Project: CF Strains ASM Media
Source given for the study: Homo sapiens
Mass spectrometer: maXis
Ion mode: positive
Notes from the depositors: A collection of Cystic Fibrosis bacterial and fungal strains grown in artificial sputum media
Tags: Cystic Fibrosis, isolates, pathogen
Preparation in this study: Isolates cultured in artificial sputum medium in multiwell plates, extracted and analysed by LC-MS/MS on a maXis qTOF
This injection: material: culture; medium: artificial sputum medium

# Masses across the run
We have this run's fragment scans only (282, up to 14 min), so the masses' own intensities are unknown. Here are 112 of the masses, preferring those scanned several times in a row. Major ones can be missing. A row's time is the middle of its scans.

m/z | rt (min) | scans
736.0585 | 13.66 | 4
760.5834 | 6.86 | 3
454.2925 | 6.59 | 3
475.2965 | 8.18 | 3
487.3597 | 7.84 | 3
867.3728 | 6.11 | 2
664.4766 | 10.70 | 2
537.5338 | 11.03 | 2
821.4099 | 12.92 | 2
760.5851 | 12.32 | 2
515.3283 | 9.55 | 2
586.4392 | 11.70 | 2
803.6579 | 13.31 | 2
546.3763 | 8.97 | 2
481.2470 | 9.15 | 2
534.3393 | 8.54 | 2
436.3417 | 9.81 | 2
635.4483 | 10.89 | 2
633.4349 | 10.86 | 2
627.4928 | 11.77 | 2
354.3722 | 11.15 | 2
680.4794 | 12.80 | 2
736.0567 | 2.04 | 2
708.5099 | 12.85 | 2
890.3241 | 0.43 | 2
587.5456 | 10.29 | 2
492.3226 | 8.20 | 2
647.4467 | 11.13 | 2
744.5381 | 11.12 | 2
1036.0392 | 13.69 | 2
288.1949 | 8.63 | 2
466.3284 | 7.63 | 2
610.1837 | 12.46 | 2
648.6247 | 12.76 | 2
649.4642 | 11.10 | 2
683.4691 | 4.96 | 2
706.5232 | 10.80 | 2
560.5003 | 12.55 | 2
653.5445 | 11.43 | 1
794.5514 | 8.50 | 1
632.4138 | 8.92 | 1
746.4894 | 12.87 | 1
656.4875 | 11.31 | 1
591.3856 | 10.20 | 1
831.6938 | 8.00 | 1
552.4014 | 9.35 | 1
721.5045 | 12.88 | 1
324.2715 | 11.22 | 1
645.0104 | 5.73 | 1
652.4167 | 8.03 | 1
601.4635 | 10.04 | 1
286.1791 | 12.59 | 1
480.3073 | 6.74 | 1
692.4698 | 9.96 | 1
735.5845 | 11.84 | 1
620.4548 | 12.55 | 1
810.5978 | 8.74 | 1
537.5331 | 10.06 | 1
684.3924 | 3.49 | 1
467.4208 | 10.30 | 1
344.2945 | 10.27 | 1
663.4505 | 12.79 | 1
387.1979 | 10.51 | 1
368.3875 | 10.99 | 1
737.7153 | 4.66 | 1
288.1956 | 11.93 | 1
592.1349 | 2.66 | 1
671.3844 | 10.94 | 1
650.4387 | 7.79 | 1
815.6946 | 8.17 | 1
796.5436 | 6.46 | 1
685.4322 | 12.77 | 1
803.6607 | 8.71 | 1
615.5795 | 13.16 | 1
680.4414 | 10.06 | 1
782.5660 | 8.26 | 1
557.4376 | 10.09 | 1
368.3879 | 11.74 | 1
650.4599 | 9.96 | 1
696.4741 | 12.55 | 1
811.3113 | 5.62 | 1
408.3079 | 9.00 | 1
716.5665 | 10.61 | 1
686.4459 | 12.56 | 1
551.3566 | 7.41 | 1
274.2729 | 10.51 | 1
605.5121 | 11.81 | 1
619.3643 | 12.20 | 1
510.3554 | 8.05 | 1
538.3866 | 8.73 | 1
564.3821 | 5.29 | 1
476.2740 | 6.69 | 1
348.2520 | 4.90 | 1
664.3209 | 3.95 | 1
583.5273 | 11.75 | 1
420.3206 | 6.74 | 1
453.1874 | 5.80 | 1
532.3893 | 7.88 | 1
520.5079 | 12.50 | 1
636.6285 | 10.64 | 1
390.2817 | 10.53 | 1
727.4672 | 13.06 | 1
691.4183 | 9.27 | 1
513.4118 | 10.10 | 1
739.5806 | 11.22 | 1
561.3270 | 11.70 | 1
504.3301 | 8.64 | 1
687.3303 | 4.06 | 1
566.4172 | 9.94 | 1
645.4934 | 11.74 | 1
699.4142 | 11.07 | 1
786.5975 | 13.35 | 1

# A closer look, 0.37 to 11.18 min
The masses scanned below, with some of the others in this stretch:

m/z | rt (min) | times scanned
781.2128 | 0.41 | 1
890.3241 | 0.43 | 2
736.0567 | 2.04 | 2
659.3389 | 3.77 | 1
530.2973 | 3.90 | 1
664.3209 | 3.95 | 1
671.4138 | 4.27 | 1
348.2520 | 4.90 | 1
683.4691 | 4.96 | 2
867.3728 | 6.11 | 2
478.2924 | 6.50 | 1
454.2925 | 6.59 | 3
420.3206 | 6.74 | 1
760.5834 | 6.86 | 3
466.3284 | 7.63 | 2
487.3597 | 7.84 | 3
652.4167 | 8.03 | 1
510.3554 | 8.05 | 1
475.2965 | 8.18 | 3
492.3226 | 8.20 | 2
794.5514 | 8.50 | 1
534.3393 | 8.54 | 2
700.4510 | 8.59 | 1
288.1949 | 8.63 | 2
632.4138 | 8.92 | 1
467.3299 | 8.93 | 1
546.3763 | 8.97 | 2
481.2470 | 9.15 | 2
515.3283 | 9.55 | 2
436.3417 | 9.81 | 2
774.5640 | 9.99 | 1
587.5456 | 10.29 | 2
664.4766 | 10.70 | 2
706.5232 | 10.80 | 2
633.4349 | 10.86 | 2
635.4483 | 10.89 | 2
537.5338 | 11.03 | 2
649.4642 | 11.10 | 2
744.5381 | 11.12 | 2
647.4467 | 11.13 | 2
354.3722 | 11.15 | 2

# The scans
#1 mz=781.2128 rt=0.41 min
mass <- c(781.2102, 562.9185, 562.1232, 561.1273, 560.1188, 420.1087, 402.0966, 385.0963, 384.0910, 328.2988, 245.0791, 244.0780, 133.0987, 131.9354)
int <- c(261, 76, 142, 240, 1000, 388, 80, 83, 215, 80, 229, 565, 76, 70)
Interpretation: Ion C28H42N2NaO22+, likely [M+Na]+ of C28H42N2O22; structure open. Estimated probability 0.74.
Ranked candidates for C28H42N2O22 [M+Na]+:
- CC(=O)NC1C(O)OC(CO)C(O)C1OC1OC(C(=O)O)C(OC2OC(CO)C(O)C(OC3OC(C(=O)O)=CC(O)C3O)C2NC(C)=O)C(O)C1O 46%
- CC(=O)NC1C(O)OC(CO)C(OC2OC(C(=O)O)C(OC3OC(CO)C(OC4OC(C(=O)O)=CC(O)C4O)C(O)C3NC(C)=O)C(O)C2O)C1O 4%
- not listed 50%

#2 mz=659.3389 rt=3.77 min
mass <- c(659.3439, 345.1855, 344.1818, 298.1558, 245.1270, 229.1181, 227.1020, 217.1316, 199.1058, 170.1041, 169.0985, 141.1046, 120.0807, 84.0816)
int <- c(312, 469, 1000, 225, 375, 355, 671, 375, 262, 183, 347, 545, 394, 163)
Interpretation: Ion C32H47N6O9+, likely [M+H]+ of C32H46N6O9; structure open. Estimated probability 0.93. Class: Carboxylic acids and derivatives.
Ranked candidates for C32H46N6O9 [M+H]+:
- CC(N)C(=O)N1CCCC1C(=O)NC(Cc1ccccc1)C(=O)N1CCCC1C(=O)NC(CCC(=O)O)C(=O)NC(C(=O)O)C(C)C (in silico) 23%
- not listed 77%

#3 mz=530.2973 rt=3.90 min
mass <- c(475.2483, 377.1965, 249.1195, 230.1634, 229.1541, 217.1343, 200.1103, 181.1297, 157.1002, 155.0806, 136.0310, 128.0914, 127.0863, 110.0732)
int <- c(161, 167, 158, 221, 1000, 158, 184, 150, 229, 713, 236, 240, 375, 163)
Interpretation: Ion formula probably C27H40N5O6+. Estimated probability 0.57.
Ranked candidates for C27H39N5O6 [M+H]+:
- CCC(C)C(NC(=O)C1CCCN1C(=O)C(Cc1ccccc1)NC(=O)C1CCCN1C(=O)CN)C(=O)O 13%
- CC(C)CC(NC(=O)C1CCCN1C(=O)C(Cc1ccccc1)NC(=O)C1CCCN1C(=O)CN)C(=O)O 4%
- not listed 83%

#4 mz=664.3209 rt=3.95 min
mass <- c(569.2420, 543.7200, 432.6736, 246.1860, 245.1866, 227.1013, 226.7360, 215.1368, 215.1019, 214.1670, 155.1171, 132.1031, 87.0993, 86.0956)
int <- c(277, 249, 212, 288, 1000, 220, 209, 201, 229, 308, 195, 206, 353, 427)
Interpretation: Small ions: 132.1031 C6H14NO2+, 86.0956 C5H12N+.

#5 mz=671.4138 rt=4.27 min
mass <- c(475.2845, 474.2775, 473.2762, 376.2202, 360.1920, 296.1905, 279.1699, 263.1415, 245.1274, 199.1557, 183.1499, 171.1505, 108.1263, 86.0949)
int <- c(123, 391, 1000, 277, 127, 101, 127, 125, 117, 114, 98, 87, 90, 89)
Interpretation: Ion formula probably C35H55N6O7+. Estimated probability 0.64.
Ranked candidates for C35H54N6O7 [M+H]+:
- CC(C)CC(NC(=O)C(Cc1ccccc1)NC(=O)C1CCCN1C(=O)C1CCCN1C(=O)C(NC(=O)C(N)C(C)C)C(C)C)C(=O)O 15%
- not listed 85%

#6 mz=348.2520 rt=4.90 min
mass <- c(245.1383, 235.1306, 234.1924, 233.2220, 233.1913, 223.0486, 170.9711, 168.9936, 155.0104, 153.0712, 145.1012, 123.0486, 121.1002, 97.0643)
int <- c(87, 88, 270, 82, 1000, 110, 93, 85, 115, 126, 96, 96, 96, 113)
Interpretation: Ion formula probably C21H34NO3+. Estimated probability 0.85.
Ranked candidates:
- hydroxyprogesterone, CC(=O)C1(O)CCC2C3CCC4=CC(=O)CCC4(C)C3CCC21C as [M+NH4]+ 6%
- 21-hydroxyprogesterone64-85-7, CC12CCC(=O)C=C1CCC1C2CCC2(C)C(C(=O)CO)CCC12 as [M+NH4]+ 5%
- CCC(C)c1cc(CN2CCCC2C(=O)O)cc(C(C)CC)c1OC as [M+H]+ 4%
- not listed 85%

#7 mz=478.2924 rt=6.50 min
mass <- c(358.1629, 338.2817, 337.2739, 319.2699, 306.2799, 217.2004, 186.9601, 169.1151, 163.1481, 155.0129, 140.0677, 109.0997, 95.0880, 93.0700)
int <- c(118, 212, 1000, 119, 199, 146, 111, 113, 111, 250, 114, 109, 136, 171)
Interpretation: Composition C23H45NO7P+; not identified further. Estimated probability 0.96. Class: Glycerophospholipids.

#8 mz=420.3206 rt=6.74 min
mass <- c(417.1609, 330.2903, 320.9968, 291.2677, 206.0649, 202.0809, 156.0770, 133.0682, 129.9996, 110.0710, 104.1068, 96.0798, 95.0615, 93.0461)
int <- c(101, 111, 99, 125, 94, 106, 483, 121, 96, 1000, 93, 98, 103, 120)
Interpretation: Ion C24H42N3O3+, likely [M+H]+ of C24H41N3O3; structure open. Estimated probability 0.93. Class: Carboxylic acids and derivatives.

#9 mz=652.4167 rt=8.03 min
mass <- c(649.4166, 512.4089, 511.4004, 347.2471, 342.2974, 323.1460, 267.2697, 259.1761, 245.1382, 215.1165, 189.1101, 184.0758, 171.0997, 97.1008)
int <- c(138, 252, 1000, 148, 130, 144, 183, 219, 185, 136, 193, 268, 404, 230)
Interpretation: Mass differences fit C2H8NO4P to 511.4004. Small ions: 97.1008 C7H13+.

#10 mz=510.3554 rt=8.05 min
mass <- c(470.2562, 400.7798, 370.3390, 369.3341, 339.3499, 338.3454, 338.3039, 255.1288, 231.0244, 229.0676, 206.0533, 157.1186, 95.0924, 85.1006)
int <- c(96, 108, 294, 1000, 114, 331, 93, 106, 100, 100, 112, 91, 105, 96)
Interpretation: Ion formula probably C25H53NO7P+. Estimated probability 0.79. Class: Glycerophospholipids.

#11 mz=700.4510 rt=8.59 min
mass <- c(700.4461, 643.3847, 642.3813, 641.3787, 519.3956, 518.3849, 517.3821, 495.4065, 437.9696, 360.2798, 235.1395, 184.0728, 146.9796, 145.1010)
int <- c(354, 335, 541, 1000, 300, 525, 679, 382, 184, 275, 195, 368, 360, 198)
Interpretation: Tentatively the lipid PC 27:1;O (C35H68NO9P, [M+Na]+). Another ion of the same compound would help confirm this. Estimated probability 0.61.

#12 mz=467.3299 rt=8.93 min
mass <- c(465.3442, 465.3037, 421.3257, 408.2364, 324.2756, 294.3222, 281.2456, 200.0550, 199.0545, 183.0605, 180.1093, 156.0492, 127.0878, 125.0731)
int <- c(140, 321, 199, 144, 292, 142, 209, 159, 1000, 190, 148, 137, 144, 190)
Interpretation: Mass differences fit CH2O2 to 421.3257. Small ions: 127.0878 C6H11N2O+.

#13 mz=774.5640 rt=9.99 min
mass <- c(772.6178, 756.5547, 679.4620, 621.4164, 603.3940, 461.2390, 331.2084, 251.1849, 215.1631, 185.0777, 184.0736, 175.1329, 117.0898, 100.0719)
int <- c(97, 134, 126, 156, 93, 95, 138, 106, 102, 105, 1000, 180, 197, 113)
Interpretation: Likely the lipid PC 34:2;O (C42H80NO9P, [M+H]+). Estimated probability 0.73.

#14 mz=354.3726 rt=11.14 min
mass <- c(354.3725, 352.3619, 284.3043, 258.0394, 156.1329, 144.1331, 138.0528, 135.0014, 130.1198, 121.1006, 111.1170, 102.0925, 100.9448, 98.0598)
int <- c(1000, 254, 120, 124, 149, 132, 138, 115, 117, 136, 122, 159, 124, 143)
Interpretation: Ion formula probably C23H48NO+. The call may need more than this one scan.

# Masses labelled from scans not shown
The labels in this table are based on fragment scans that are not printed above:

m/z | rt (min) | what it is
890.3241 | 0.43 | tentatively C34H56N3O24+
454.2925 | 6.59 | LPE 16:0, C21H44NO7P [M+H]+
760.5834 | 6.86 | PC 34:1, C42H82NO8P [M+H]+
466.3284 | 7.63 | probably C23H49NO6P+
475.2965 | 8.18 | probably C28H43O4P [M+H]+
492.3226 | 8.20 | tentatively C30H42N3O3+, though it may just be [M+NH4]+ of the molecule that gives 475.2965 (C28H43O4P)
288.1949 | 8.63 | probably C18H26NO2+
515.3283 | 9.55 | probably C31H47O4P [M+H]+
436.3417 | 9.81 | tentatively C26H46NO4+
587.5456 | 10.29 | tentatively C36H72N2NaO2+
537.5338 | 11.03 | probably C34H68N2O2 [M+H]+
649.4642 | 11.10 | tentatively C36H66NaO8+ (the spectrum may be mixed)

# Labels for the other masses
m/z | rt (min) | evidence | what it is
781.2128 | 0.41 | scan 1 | probably C28H42N2O22 [M+Na]+
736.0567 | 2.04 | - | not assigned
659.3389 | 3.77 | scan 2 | probably C32H46N6O9 [M+H]+
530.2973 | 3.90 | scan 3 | tentatively C27H40N5O6+
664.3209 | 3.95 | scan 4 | not assigned
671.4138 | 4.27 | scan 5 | tentatively C35H55N6O7+
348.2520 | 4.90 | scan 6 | tentatively C21H34NO3+
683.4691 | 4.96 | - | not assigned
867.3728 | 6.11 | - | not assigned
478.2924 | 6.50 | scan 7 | C23H45NO7P+
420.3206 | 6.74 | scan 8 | probably C24H41N3O3 [M+H]+
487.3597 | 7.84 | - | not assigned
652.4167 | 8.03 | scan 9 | not assigned
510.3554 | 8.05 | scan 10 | tentatively C25H53NO7P+
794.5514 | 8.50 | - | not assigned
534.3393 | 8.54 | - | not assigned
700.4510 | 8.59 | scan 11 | tentatively PC 27:1;O, C35H68NO9P [M+Na]+
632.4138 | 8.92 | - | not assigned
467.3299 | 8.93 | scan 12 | not assigned
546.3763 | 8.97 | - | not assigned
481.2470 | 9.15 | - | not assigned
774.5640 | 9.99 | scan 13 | likely PC 34:2;O, C42H80NO9P [M+H]+
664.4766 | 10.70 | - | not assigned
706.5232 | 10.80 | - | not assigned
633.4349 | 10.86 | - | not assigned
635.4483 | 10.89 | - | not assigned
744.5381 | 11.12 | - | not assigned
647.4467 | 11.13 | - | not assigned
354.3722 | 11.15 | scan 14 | tentatively C23H48NO+